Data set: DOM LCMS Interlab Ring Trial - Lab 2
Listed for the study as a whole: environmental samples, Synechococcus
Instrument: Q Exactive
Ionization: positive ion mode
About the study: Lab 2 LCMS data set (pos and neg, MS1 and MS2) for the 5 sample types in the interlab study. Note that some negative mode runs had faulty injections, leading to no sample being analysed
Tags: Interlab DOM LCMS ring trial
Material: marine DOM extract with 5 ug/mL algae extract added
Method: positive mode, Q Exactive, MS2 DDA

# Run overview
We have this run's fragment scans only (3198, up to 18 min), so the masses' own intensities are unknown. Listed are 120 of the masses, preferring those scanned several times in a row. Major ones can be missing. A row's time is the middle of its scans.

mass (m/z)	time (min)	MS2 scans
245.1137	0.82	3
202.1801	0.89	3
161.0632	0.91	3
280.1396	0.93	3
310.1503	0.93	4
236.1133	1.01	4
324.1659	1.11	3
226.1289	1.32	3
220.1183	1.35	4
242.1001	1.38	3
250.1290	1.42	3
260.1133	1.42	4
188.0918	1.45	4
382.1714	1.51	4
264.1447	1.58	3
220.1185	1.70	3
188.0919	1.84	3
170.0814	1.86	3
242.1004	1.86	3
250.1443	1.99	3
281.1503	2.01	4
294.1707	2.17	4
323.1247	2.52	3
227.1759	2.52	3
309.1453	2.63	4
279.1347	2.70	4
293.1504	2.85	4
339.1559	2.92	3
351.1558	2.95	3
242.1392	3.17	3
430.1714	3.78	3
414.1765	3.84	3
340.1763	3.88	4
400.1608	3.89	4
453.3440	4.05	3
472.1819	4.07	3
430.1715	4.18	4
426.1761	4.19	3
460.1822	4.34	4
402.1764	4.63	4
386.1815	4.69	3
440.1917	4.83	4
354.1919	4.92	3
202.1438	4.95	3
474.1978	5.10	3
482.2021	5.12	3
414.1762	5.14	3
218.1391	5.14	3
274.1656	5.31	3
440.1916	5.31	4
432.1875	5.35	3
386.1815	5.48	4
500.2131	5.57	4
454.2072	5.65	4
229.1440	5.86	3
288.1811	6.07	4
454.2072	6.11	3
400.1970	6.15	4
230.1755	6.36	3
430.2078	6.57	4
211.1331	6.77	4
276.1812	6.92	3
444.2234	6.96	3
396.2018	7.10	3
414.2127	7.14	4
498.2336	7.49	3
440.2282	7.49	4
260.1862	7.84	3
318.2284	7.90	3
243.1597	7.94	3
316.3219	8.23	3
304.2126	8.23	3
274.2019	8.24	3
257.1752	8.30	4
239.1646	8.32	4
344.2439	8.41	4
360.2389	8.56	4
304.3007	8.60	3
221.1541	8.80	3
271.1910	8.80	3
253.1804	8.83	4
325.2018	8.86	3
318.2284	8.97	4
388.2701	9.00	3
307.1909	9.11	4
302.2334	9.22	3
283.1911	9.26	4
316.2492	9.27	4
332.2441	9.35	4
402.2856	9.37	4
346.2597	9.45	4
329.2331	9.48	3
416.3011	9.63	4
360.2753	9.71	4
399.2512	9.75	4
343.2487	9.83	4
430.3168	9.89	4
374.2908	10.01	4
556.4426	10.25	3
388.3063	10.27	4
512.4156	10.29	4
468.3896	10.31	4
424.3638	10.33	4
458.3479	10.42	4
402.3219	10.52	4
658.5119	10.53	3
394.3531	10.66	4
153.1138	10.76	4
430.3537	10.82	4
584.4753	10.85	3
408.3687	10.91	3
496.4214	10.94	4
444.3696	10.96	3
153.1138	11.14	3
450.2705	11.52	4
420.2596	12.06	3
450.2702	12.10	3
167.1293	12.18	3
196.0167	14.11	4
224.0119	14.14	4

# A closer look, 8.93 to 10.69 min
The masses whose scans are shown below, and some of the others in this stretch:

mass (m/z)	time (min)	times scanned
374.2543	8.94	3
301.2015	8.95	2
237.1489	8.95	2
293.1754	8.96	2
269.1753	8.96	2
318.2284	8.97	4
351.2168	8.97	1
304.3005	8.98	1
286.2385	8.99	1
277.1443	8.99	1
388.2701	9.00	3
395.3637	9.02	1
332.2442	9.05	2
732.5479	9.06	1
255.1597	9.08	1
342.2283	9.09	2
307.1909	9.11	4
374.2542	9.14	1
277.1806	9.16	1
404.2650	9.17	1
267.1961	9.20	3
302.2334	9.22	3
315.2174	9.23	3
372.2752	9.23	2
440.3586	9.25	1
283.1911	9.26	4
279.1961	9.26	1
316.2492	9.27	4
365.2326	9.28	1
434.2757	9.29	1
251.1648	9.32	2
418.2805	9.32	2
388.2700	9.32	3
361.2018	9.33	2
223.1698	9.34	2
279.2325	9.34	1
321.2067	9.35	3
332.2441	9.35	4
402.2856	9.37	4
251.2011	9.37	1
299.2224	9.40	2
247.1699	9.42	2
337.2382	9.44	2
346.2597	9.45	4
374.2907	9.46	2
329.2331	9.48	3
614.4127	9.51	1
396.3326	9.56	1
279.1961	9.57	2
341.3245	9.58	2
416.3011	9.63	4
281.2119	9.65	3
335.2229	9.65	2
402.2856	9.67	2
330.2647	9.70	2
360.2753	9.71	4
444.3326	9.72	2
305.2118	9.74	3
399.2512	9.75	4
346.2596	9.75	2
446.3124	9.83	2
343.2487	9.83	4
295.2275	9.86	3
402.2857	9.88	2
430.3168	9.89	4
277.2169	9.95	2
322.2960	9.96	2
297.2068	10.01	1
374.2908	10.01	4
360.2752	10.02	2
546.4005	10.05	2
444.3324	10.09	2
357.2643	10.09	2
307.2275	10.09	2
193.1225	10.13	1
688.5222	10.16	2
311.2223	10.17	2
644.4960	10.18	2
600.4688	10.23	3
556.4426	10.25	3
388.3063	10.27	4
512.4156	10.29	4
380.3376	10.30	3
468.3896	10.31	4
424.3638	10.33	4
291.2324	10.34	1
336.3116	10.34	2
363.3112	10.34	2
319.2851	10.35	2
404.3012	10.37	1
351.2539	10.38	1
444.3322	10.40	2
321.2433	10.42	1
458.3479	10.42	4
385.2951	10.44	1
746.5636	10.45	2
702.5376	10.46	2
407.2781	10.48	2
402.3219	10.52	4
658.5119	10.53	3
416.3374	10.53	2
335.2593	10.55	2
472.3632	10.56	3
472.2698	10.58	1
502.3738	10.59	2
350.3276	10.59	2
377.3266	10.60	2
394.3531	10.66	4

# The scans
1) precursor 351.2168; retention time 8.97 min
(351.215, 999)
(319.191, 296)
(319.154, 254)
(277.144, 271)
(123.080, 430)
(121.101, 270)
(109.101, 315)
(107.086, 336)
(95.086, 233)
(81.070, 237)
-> Precursor loses CH4O to 319.191. Formula candidates: C20H31O5+, score 0.90. Under C20H31O5+: fragment formulas: 319.191 C19H27O4+, 277.144 C16H21O4+, 121.101 C9H13+, 109.101 C8H13+, 107.086 C8H11+, 95.086 C7H11+, 81.070 C6H9+. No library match. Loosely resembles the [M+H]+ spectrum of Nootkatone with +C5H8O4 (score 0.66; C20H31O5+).

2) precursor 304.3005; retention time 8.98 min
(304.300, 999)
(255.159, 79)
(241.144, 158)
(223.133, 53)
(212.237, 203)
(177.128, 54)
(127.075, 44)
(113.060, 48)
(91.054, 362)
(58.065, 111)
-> The ion is C21H38N+. Estimated probability 1.00. Class: Benzene and substituted derivatives.
Annotated peaks: 58.065: C3H8N+; 91.054: C7H7+; 212.237: C14H30N+; 304.300: precursor

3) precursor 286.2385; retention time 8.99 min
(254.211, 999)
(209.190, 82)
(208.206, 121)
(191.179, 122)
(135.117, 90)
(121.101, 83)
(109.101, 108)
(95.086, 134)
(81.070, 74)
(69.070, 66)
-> Likely formula C16H31NO3 ([M+H]+, ion C16H32NO3+). Estimated probability 0.97.
Annotated peaks: 69.070: C5H9+; 81.070: C6H9+; 95.086: C7H11+; 109.101: C8H13+; 121.101: C9H13+; 135.117: C10H15+; 191.179: C14H23+; 208.206: C14H26N+; 209.190: C14H25O+; 254.211: C15H28NO2+

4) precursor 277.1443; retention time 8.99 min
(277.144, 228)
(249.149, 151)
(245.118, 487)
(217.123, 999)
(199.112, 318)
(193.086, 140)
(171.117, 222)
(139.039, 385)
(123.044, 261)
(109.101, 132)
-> The ion is C16H21O4+. Estimated probability 1.00.
Annotated peaks: 109.101: C8H13+; 123.044: C7H7O2+; 139.039: C7H7O3+; 171.117: C13H15+; 193.086: C11H13O3+; 199.112: C14H15O+; 217.123: C14H17O2+; 245.118: C15H17O3+; 249.149: C15H21O3+; 277.144: precursor

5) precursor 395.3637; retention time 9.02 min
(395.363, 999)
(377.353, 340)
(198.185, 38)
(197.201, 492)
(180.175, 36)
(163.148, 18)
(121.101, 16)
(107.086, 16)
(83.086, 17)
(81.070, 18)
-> Tentative composition C24H47N2O2+. Estimated probability 0.78.
Annotated peaks: 180.175: C12H22N+; 197.201: C12H25N2+; 198.185: C12H24NO+; 377.353: C24H45N2O+; 395.363: precursor

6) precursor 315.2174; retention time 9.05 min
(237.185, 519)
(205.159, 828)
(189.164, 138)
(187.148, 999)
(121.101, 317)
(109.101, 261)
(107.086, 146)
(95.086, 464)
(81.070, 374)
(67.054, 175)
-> Likely formula C17H30O5 ([M+H]+, ion C17H31O5+). Estimated probability 0.99.
Annotated peaks: 67.054: C5H7+; 81.070: C6H9+; 95.086: C7H11+; 107.086: C8H11+; 109.101: C8H13+; 121.101: C9H13+; 187.148: C14H19+; 189.164: C14H21+; 205.159: C14H21O+; 237.185: C15H25O2+

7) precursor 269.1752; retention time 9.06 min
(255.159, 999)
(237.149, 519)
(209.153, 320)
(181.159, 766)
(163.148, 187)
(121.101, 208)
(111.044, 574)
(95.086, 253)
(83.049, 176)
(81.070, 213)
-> The ion is C15H25O4+. Estimated probability 1.00.
Annotated peaks: 81.070: C6H9+; 83.049: C5H7O+; 95.086: C7H11+; 111.044: C6H7O2+; 121.101: C9H13+; 163.148: C12H19+; 181.159: C12H21O+; 209.153: C13H21O2+; 237.149: C14H21O3+; 255.159: C14H23O4+

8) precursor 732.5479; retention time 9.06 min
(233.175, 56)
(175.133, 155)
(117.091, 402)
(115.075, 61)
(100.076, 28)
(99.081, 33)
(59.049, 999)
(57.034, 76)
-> Best structure, with high confidence: PPG (12), CC(O)COC(C)COC(C)COC(C)COC(C)COC(C)COC(C)COC(C)COC(C)COC(C)COC(C)COC(C)CO (C36H74O13, [M+NH4]+). Estimated probability 0.95.
Annotated peaks: 57.034: C3H5O+; 59.049: C3H7O+; 115.075: C6H11O2+; 117.091: C6H13O2+; 175.133: C9H19O3+; 233.175: C12H25O4+
Structure candidates for C36H74O13 [M+NH4]+, most likely first: PPG (12), CC(O)COC(C)COC(C)COC(C)COC(C)COC(C)COC(C)COC(C)COC(C)COC(C)COC(C)COC(C)CO, p=95%; not listed, p=5%

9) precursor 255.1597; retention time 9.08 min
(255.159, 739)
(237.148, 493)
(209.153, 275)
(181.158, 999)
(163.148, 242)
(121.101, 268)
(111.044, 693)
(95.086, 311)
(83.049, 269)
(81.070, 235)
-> The ion is C14H23O4+. Estimated probability 1.00.
Annotated peaks: 81.070: C6H9+; 83.049: C5H7O+; 95.086: C7H11+; 111.044: C6H7O2+; 121.101: C9H13+; 163.148: C12H19+; 181.158: C12H21O+; 209.153: C13H21O2+; 237.148: C14H21O3+; 255.159: precursor

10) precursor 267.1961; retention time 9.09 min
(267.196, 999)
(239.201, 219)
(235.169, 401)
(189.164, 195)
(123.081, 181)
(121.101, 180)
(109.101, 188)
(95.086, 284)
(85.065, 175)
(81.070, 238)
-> The ion is C16H27O3+. Estimated probability 1.00.
Annotated peaks: 81.070: C6H9+; 85.065: C5H9O+; 95.086: C7H11+; 109.101: C8H13+; 121.101: C9H13+; 189.164: C14H21+; 235.169: C15H23O2+; 239.201: C15H27O2+; 267.196: precursor

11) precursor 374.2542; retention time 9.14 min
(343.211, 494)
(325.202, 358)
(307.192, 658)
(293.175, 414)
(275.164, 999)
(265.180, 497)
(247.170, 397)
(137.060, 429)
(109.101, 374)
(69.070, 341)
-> Likely formula C19H32O6 ([M+NH4]+, ion C19H36NO6+). Estimated probability 0.92.
Annotated peaks: 69.070: C5H9+; 109.101: C8H13+; 137.060: C8H9O2+; 247.170: C16H23O2+; 265.180: C16H25O3+; 275.164: C17H23O3+; 293.175: C17H25O4+; 307.192: C18H27O4+; 325.202: C18H29O5+; 343.211: C18H31O6+

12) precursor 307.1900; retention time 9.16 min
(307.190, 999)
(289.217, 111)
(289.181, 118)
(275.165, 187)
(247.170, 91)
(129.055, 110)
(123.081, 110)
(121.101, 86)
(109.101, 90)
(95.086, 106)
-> The ion is C18H27O4+. Estimated probability 1.00.
Annotated peaks: 95.086: C7H11+; 109.101: C8H13+; 121.101: C9H13+; 129.055: C6H9O3+; 247.170: C16H23O2+; 275.165: C17H23O3+; 289.181: C18H25O3+; 307.190: precursor

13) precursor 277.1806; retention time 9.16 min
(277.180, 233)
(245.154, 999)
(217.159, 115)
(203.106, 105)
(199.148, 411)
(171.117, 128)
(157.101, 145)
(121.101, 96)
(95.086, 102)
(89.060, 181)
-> The ion is C17H25O3+. Estimated probability 1.00.
Annotated peaks: 95.086: C7H11+; 121.101: C9H13+; 157.101: C12H13+; 171.117: C13H15+; 199.148: C15H19+; 203.106: C13H15O2+; 217.159: C15H21O+; 245.154: C16H21O2+; 277.180: precursor

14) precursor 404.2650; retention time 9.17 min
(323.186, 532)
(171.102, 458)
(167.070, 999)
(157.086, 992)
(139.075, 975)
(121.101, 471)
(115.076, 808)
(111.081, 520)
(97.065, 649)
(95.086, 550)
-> Likely formula C20H34O7 ([M+NH4]+, ion C20H38NO7+). Estimated probability 0.98.
Annotated peaks: 95.086: C7H11+; 97.065: C6H9O+; 111.081: C7H11O+; 115.076: C6H11O2+; 121.101: C9H13+; 139.075: C8H11O2+; 157.086: C8H13O3+; 167.070: C9H11O3+; 171.102: C9H15O3+; 323.186: C18H27O5+

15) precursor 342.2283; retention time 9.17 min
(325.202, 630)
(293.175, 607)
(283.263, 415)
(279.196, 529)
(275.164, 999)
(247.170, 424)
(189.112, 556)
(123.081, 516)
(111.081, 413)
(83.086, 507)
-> Likely formula C18H28O5 ([M+NH4]+, ion C18H32NO5+). Estimated probability 0.93.
Annotated peaks: 83.086: C6H11+; 111.081: C7H11O+; 189.112: C9H17O4+; 247.170: C16H23O2+; 275.164: C17H23O3+; 279.196: C17H27O3+; 293.175: C17H25O4+; 325.202: C18H29O5+

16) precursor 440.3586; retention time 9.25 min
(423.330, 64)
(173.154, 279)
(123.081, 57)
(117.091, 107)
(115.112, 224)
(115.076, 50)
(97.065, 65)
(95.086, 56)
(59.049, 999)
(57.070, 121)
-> Likely formula C22H46O7 ([M+NH4]+, ion C22H50NO7+). Estimated probability 0.93. Class: Organooxygen compounds.
Annotated peaks: 57.070: C4H9+; 59.049: C3H7O+; 95.086: C7H11+; 97.065: C6H9O+; 115.076: C6H11O2+; 115.112: C7H15O+; 117.091: C6H13O2+; 173.154: C10H21O2+
Structure candidates for C22H46O7 [M+NH4]+, most likely first: CCCCOCC(C)OCC(C)OCC(C)OCC(C)OCC(C)OCC(C)O, p=44%; CCCCOC(C)COC(C)COC(C)COC(C)COC(C)COC(C)CO, p=14%; CC(C)COC(C)COC(C)COC(C)COC(C)COC(C)COC(C)CO, p=5%; not listed, p=37%

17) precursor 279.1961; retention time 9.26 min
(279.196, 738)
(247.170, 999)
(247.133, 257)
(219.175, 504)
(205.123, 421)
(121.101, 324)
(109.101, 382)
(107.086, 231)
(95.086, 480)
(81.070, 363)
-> The ion is C17H27O3+. Estimated probability 1.00.
Annotated peaks: 81.070: C6H9+; 95.086: C7H11+; 107.086: C8H11+; 109.101: C8H13+; 121.101: C9H13+; 205.123: C13H17O2+; 219.175: C15H23O+; 247.170: C16H23O2+; 279.196: precursor

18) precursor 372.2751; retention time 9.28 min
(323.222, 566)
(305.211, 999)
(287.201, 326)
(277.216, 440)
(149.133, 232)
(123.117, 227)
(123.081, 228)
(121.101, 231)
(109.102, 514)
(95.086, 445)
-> Likely formula C20H34O5 ([M+NH4]+, ion C20H38NO5+). Estimated probability 0.96.
Annotated peaks: 95.086: C7H11+; 109.102: C8H13+; 121.101: C9H13+; 123.117: C9H15+; 149.133: C11H17+; 277.216: C18H29O2+; 287.201: C19H27O2+; 305.211: C19H29O3+; 323.222: C19H31O4+

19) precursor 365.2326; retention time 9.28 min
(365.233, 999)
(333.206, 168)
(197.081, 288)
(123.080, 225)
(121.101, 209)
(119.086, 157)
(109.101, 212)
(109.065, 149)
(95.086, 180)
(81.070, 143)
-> Tentative composition C21H33O5+. Estimated probability 0.79.
Annotated peaks: 81.070: C6H9+; 95.086: C7H11+; 109.065: C7H9O+; 109.101: C8H13+; 119.086: C9H11+; 121.101: C9H13+; 197.081: C10H13O4+; 333.206: C20H29O4+; 365.233: precursor

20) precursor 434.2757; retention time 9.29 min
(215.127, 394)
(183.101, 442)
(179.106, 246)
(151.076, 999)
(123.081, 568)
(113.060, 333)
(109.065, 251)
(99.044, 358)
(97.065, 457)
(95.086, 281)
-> Likely formula C21H36O8 ([M+NH4]+, ion C21H40NO8+). Estimated probability 0.99.
Annotated peaks: 95.086: C7H11+; 97.065: C6H9O+; 99.044: C5H7O2+; 109.065: C7H9O+; 113.060: C6H9O2+; 151.076: C9H11O2+; 179.106: C11H15O2+; 183.101: C10H15O3+; 215.127: C11H19O4+

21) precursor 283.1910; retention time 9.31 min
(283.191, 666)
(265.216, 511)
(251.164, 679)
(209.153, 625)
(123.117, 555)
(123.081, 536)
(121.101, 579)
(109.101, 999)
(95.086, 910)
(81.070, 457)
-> The ion is C16H27O4+. Estimated probability 1.00.
Annotated peaks: 81.070: C6H9+; 95.086: C7H11+; 109.101: C8H13+; 121.101: C9H13+; 123.117: C9H15+; 209.153: C13H21O2+; 251.164: C15H23O3+; 283.191: precursor

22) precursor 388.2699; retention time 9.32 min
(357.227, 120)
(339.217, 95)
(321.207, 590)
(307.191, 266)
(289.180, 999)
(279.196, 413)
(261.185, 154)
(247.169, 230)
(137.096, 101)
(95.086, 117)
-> Likely formula C20H34O6 ([M+NH4]+, ion C20H38NO6+). Estimated probability 0.98.
Annotated peaks: 95.086: C7H11+; 137.096: C9H13O+; 261.185: C17H25O2+; 279.196: C17H27O3+; 289.180: C18H25O3+; 307.191: C18H27O4+; 321.207: C19H29O4+; 339.217: C19H31O5+; 357.227: C19H33O6+

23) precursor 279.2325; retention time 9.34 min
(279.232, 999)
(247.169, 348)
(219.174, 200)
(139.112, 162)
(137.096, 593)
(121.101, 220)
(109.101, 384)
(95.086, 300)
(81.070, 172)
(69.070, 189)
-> The ion is C18H31O2+. Estimated probability 0.99.
Annotated peaks: 69.070: C5H9+; 81.070: C6H9+; 95.086: C7H11+; 109.101: C8H13+; 121.101: C9H13+; 137.096: C9H13O+; 139.112: C9H15O+; 219.174: C15H23O+; 279.232: precursor

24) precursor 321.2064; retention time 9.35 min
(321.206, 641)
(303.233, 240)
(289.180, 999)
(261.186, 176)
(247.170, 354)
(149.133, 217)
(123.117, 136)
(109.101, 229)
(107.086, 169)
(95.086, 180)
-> The ion is C19H29O4+. Estimated probability 1.00.
Annotated peaks: 95.086: C7H11+; 107.086: C8H11+; 109.101: C8H13+; 123.117: C9H15+; 149.133: C11H17+; 247.170: C16H23O2+; 261.186: C17H25O2+; 289.180: C18H25O3+; 321.206: precursor

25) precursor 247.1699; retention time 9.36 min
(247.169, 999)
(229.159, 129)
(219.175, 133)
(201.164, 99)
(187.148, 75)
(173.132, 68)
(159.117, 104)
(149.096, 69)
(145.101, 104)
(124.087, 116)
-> The ion is C16H23O2+. Estimated probability 1.00.
Annotated peaks: 145.101: C11H13+; 149.096: C10H13O+; 159.117: C12H15+; 173.132: C13H17+; 187.148: C14H19+; 201.164: C15H21+; 219.175: C15H23O+; 229.159: C16H21O+; 247.169: precursor

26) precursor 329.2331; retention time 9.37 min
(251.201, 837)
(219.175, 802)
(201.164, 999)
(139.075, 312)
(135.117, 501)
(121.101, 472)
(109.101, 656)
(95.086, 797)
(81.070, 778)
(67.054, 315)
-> Likely formula C18H32O5 ([M+H]+, ion C18H33O5+). Estimated probability 0.90.
Annotated peaks: 67.054: C5H7+; 81.070: C6H9+; 95.086: C7H11+; 109.101: C8H13+; 121.101: C9H13+; 135.117: C10H15+; 139.075: C8H11O2+; 201.164: C15H21+; 219.175: C15H23O+; 251.201: C16H27O2+

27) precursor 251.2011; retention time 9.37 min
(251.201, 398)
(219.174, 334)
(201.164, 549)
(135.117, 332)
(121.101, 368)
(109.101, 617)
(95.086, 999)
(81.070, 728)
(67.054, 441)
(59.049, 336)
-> The ion is C16H27O2+. Estimated probability 1.00.
Annotated peaks: 59.049: C3H7O+; 67.054: C5H7+; 81.070: C6H9+; 95.086: C7H11+; 109.101: C8H13+; 121.101: C9H13+; 135.117: C10H15+; 201.164: C15H21+; 219.174: C15H23O+; 251.201: precursor

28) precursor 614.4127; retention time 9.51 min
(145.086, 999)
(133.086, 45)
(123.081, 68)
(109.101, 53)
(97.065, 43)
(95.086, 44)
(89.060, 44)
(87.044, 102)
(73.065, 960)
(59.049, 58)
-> Likely formula C29H56O12 ([M+NH4]+, ion C29H60NO12+). Estimated probability 0.74.
Annotated peaks: 59.049: C3H7O+; 73.065: C4H9O+; 87.044: C4H7O2+; 89.060: C4H9O2+; 95.086: C7H11+; 97.065: C6H9O+; 109.101: C8H13+; 133.086: C6H13O3+; 145.086: C7H13O3+

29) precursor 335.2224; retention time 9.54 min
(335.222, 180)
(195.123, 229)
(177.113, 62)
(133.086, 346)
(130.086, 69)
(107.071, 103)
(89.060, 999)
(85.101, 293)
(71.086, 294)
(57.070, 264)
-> Tentative composition C20H31O4+. A better scan would help confirm this. Estimated probability 0.75.
Annotated peaks: 57.070: C4H9+; 71.086: C5H11+; 85.101: C6H13+; 107.071: C4H11O3+; 335.222: precursor

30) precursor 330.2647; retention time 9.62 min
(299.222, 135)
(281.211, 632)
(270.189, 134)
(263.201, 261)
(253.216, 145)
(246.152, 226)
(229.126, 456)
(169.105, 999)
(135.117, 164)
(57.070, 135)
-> Likely formula C18H32O4 ([M+NH4]+, ion C18H36NO4+). Some main peaks are unassigned, so the spectrum may be mixed.

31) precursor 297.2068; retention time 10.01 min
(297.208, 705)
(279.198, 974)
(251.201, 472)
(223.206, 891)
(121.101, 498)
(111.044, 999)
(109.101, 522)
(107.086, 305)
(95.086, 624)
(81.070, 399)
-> Precursor loses CH2O2 to 251.201, C2H2O3 to 223.206. Fragments with one fitting formula: 121.101 C9H13+, 111.044 C6H7O2+, 109.101 C8H13+, 107.086 C8H11+, 95.086 C7H11+, 81.070 C6H9+. No formula scored well. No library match.

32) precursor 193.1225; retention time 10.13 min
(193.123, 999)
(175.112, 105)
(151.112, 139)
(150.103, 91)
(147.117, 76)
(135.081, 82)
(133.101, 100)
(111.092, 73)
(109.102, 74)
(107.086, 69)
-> Precursor loses H2O to 175.112, C2H2O to 151.112, CH2O2 to 147.117, C2H4O2 to 133.101. Fragments with one fitting formula: 151.112 C10H15O+, 150.103 C8H12N3+, 147.117 C11H15+, 135.081 C9H11O+, 133.101 C10H13+, 109.102 C8H13+, 107.086 C8H11+. No formula scored well. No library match.

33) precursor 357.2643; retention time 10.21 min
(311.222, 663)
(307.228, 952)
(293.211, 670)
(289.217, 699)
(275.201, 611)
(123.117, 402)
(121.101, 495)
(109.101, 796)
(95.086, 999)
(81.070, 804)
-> Likely formula C20H36O5 ([M+H]+, ion C20H37O5+). Estimated probability 0.89.
Annotated peaks: 81.070: C6H9+; 95.086: C7H11+; 109.101: C8H13+; 121.101: C9H13+; 123.117: C9H15+; 275.201: C18H27O2+; 289.217: C19H29O2+; 293.211: C18H29O3+; 307.228: C19H31O3+; 311.222: C18H31O4+

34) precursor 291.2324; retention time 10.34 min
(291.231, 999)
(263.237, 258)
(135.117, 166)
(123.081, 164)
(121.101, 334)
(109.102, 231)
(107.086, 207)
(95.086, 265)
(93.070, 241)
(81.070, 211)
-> The ion is C19H31O2+. Estimated probability 1.00.
Annotated peaks: 81.070: C6H9+; 93.070: C7H9+; 95.086: C7H11+; 107.086: C8H11+; 109.102: C8H13+; 121.101: C9H13+; 135.117: C10H15+; 263.237: C18H31O+; 291.231: precursor

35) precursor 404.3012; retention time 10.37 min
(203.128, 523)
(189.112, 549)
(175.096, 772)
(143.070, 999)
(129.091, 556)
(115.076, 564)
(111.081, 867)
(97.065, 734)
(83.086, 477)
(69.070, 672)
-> Likely formula C21H38O6 ([M+NH4]+, ion C21H42NO6+). Estimated probability 0.91.
Annotated peaks: 69.070: C5H9+; 83.086: C6H11+; 97.065: C6H9O+; 111.081: C7H11O+; 115.076: C6H11O2+; 129.091: C7H13O2+; 143.070: C7H11O3+; 175.096: C8H15O4+; 189.112: C9H17O4+; 203.128: C10H19O4+

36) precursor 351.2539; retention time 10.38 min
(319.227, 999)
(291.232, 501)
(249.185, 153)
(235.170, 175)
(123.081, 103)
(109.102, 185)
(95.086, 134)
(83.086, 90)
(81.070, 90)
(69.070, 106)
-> Likely formula C21H34O4 ([M+H]+, ion C21H35O4+). Estimated probability 0.92.
Annotated peaks: 69.070: C5H9+; 81.070: C6H9+; 83.086: C6H11+; 95.086: C7H11+; 109.102: C8H13+; 235.170: C15H23O2+; 249.185: C16H25O2+; 291.232: C19H31O2+; 319.227: C20H31O3+

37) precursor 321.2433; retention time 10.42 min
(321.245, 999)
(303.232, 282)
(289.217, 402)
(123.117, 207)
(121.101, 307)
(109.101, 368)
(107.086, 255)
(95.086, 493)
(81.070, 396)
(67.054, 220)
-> The ion is C20H33O3+. Estimated probability 1.00.
Annotated peaks: 67.054: C5H7+; 81.070: C6H9+; 95.086: C7H11+; 107.086: C8H11+; 109.101: C8H13+; 121.101: C9H13+; 123.117: C9H15+; 289.217: C19H29O2+; 303.232: C20H31O2+; 321.245: precursor

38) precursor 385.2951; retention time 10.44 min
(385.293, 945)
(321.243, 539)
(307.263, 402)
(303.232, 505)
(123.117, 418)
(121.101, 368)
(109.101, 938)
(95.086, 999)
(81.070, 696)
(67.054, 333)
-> Tentative composition C22H41O5+. Estimated probability 0.71.
Annotated peaks: 67.054: C5H7+; 81.070: C6H9+; 95.086: C7H11+; 109.101: C8H13+; 121.101: C9H13+; 123.117: C9H15+; 303.232: C20H31O2+; 307.263: C20H35O2+; 321.243: C20H33O3+; 385.293: precursor

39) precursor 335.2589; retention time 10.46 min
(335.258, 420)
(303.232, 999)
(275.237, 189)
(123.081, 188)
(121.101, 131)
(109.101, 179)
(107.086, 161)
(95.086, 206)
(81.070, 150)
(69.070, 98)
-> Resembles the [M+H]+ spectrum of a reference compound (CC1=C(CCC(C)CC(=O)O)C2(C)CCCC(C)(C)C2C(=O)C1, m/z 321.2424); the precursor differs by +CH2. 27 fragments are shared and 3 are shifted. Likely C21H34O3, observed as [M+H]+. The formula is firmer than the structure.
Annotated peaks: 81.070: C6H9+; 95.086: C7H11+; 107.086: C8H11+; 109.101: C8H13+; 121.101: C9H13+; 275.237: C19H31O+; 303.232: C20H31O2+; 335.258: precursor

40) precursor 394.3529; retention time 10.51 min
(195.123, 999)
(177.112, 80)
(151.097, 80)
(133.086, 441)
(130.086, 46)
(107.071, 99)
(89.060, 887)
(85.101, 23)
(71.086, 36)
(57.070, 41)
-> Likely formula C21H44O5 ([M+NH4]+, ion C21H48NO5+). Estimated probability 0.98. Class: Organooxygen compounds.
Annotated peaks: 57.070: C4H9+; 107.071: C4H11O3+; 151.097: C6H15O4+; 195.123: C8H19O5+
Structure candidates for C21H44O5 [M+NH4]+, most likely first: 2-[2-[2-(2-tridecoxyethoxy)ethoxy]ethoxy]ethanol, CCCCCCCCCCCCCOCCOCCOCCOCCO, p=13%; 2-[2-[2-(2-tridecan-7-yloxyethoxy)ethoxy]ethoxy]ethanol, CCCCCCC(CCCCCC)OCCOCCOCCOCCO, p=6%; CCCCCCCCCCCC(C)OCCOCCOCCOCCO (in silico), p=4%; not listed, p=77%

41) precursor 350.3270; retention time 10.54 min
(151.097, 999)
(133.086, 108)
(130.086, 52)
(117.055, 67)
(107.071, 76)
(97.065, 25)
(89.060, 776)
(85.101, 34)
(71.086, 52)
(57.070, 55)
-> Likely formula C19H40O4 ([M+NH4]+, ion C19H44NO4+). Estimated probability 0.93.
Annotated peaks: 57.070: C4H9+; 71.086: C5H11+; 107.071: C4H11O3+; 117.055: C5H9O3+; 151.097: C6H15O4+
Structure candidates for C19H40O4 [M+NH4]+, most likely first: 2-[2-(2-tridecoxyethoxy)ethoxy]ethanol, CCCCCCCCCCCCCOCCOCCOCCO, p=50%; 2-[2-(2-tridecan-2-yloxyethoxy)ethoxy]ethanol, CCCCCCCCCCCC(C)OCCOCCOCCO, p=9%; not listed, p=41%

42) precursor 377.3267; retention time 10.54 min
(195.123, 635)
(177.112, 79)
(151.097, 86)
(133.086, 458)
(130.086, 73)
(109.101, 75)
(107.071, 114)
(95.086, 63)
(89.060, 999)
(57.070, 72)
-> Elutes with scan 40, and the two masses fit one molecule, C21H44O5, as [M+NH4]+ there and [M+H]+ here. Tentatively 2-[2-[2-(2-tridecoxyethoxy)ethoxy]ethoxy]ethanol, CCCCCCCCCCCCCOCCOCCOCCOCCO or a related isomer (C21H44O5, [M+H]+). Estimated probability 0.60. Class: Organooxygen compounds.
Annotated peaks: 57.070: C4H9+; 95.086: C7H11+; 107.071: C4H11O3+; 109.101: C8H13+; 151.097: C6H15O4+; 195.123: C8H19O5+

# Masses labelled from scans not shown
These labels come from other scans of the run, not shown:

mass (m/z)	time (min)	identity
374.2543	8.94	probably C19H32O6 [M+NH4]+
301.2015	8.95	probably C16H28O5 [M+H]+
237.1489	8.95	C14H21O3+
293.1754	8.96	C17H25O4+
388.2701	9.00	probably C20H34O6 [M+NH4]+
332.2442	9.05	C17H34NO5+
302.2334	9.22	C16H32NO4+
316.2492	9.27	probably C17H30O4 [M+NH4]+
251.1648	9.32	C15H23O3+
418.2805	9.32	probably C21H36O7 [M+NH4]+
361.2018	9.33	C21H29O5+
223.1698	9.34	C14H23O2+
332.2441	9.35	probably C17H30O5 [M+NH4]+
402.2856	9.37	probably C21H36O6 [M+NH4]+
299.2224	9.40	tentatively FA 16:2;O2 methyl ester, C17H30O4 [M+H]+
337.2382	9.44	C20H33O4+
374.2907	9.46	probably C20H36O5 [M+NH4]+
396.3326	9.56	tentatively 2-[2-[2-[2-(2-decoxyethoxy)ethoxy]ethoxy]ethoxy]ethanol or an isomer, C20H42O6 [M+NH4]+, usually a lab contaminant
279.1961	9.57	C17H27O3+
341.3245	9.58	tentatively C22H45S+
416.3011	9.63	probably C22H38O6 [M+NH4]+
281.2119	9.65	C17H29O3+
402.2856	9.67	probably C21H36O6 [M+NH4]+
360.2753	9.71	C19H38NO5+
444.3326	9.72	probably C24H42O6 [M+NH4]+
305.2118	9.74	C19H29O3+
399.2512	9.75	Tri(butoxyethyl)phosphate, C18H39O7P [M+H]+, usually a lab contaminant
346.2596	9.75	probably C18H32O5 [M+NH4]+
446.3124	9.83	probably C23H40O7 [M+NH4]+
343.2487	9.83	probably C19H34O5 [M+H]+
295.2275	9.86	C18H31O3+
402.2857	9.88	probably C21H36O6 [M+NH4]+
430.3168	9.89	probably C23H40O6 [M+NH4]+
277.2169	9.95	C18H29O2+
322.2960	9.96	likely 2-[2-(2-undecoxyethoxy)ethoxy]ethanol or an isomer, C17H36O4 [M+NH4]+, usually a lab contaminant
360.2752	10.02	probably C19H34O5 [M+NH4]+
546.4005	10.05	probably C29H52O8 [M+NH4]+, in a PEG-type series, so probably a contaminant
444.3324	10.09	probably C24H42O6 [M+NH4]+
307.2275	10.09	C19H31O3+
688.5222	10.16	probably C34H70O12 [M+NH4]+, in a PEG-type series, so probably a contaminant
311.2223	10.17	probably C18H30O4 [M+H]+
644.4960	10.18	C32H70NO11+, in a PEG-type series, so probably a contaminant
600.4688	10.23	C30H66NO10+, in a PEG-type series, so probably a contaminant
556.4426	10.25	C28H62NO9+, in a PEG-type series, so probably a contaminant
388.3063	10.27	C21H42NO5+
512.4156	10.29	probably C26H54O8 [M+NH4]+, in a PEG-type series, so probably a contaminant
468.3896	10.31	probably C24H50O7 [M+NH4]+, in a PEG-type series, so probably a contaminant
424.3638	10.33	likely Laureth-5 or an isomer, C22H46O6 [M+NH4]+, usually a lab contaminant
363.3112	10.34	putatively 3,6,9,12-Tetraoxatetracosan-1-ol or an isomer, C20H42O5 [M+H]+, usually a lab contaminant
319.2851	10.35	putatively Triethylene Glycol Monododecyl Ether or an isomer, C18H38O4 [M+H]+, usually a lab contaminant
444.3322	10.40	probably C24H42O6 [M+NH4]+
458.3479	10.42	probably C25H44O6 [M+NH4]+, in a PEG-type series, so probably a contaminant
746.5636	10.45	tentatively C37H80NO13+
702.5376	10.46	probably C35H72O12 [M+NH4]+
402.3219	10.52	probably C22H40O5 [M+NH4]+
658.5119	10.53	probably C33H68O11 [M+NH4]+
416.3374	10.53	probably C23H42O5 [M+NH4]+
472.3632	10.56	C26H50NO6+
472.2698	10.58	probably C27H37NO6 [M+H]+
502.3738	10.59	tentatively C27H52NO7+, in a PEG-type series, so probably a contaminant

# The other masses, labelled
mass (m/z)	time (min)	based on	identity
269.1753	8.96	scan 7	C15H25O4+
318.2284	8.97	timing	probably [M+NH4]+ of the molecule that gives 301.2015 (C16H28O5)
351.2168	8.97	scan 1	not assigned
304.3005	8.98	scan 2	C21H38N+
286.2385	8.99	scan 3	probably C16H31NO3 [M+H]+
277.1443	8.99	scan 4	C16H21O4+
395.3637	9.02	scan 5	tentatively C24H47N2O2+
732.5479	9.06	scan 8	PPG (12), C36H74O13 [M+NH4]+, usually a lab contaminant
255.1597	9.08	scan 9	C14H23O4+
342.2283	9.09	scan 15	probably C18H28O5 [M+NH4]+
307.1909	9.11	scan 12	C18H27O4+
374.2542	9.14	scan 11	probably C19H32O6 [M+NH4]+
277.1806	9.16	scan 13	C17H25O3+
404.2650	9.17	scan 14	probably C20H34O7 [M+NH4]+
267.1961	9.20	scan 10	C16H27O3+
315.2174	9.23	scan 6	probably C17H30O5 [M+H]+
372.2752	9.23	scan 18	probably C20H34O5 [M+NH4]+
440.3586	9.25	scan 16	probably C22H46O7 [M+NH4]+
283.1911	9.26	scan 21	C16H27O4+
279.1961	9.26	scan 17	C17H27O3+
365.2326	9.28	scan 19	tentatively C21H33O5+
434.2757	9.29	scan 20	probably C21H36O8 [M+NH4]+
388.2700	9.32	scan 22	probably C20H34O6 [M+NH4]+
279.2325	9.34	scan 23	C18H31O2+
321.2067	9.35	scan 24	C19H29O4+
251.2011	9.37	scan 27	C16H27O2+
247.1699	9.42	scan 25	C16H23O2+
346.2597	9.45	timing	probably [M+NH4]+ of the molecule that gives 329.2331 (C18H32O5)
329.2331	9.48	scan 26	probably C18H32O5 [M+H]+
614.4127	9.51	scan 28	probably C29H56O12 [M+NH4]+
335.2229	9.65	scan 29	tentatively C20H31O4+
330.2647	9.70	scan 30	probably C18H32O4 [M+NH4]+ (the spectrum may be mixed)
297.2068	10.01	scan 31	not assigned
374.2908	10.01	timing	probably [M+NH4]+ of the molecule that gives 357.2643 (C20H36O5)
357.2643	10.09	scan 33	probably C20H36O5 [M+H]+
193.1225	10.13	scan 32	not assigned
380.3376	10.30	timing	probably [M+NH4]+ of the molecule that gives 363.3112 (putatively 3,6,9,12-Tetraoxatetracosan-1-ol or an isomer), usually a lab contaminant
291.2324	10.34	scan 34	C19H31O2+
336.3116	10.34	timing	probably [M+NH4]+ of the molecule that gives 319.2851 (putatively Triethylene Glycol Monododecyl Ether or an isomer), usually a lab contaminant
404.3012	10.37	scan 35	probably C21H38O6 [M+NH4]+
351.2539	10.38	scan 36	probably C21H34O4 [M+H]+
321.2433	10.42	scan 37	C20H33O3+
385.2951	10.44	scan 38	tentatively C22H41O5+
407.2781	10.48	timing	probably [M+Na]+ of the molecule that gives 402.3219 (C22H40O5)
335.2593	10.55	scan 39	probably C21H34O3 [M+H]+
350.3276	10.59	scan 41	probably C19H40O4 [M+NH4]+
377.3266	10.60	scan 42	tentatively 2-[2-[2-(2-tridecoxyethoxy)ethoxy]ethoxy]ethanol or an isomer, C21H44O5 [M+H]+, usually a lab contaminant
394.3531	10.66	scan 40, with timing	probably [M+NH4]+ of the molecule that gives 377.3266 (C21H44O5), usually a lab contaminant

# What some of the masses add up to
- At 8.95 min, 2 masses probably come from one molecule, C16H28O5: 301.2015 [M+H]+ and 318.2284 [M+NH4]+.
- At 9.48 min, 2 masses probably come from one molecule, C18H32O5: 329.2331 [M+H]+ and 346.2597 [M+NH4]+.
- At 10.09 min, 2 masses probably come from one molecule, C20H36O5: 357.2643 [M+H]+ and 374.2908 [M+NH4]+.
- At 10.34 min, 2 masses probably come from one molecule, putatively 3,6,9,12-Tetraoxatetracosan-1-ol or an isomer (C20H42O5), usually a lab contaminant: 363.3112 [M+H]+ and 380.3376 [M+NH4]+.
- At 10.35 min, 2 masses probably come from one molecule, putatively Triethylene Glycol Monododecyl Ether or an isomer (C18H38O4), usually a lab contaminant: 319.2851 [M+H]+ and 336.3116 [M+NH4]+.
- At 10.52 min, 2 masses probably come from one molecule, C22H40O5: 402.3219 [M+NH4]+ and 407.2781 [M+Na]+.
- At 10.60 min, 2 masses probably come from one molecule, tentatively 2-[2-[2-(2-tridecoxyethoxy)ethoxy]ethoxy]ethanol or an isomer (C21H44O5), usually a lab contaminant: 377.3266 [M+H]+ and 394.3531 [M+NH4]+.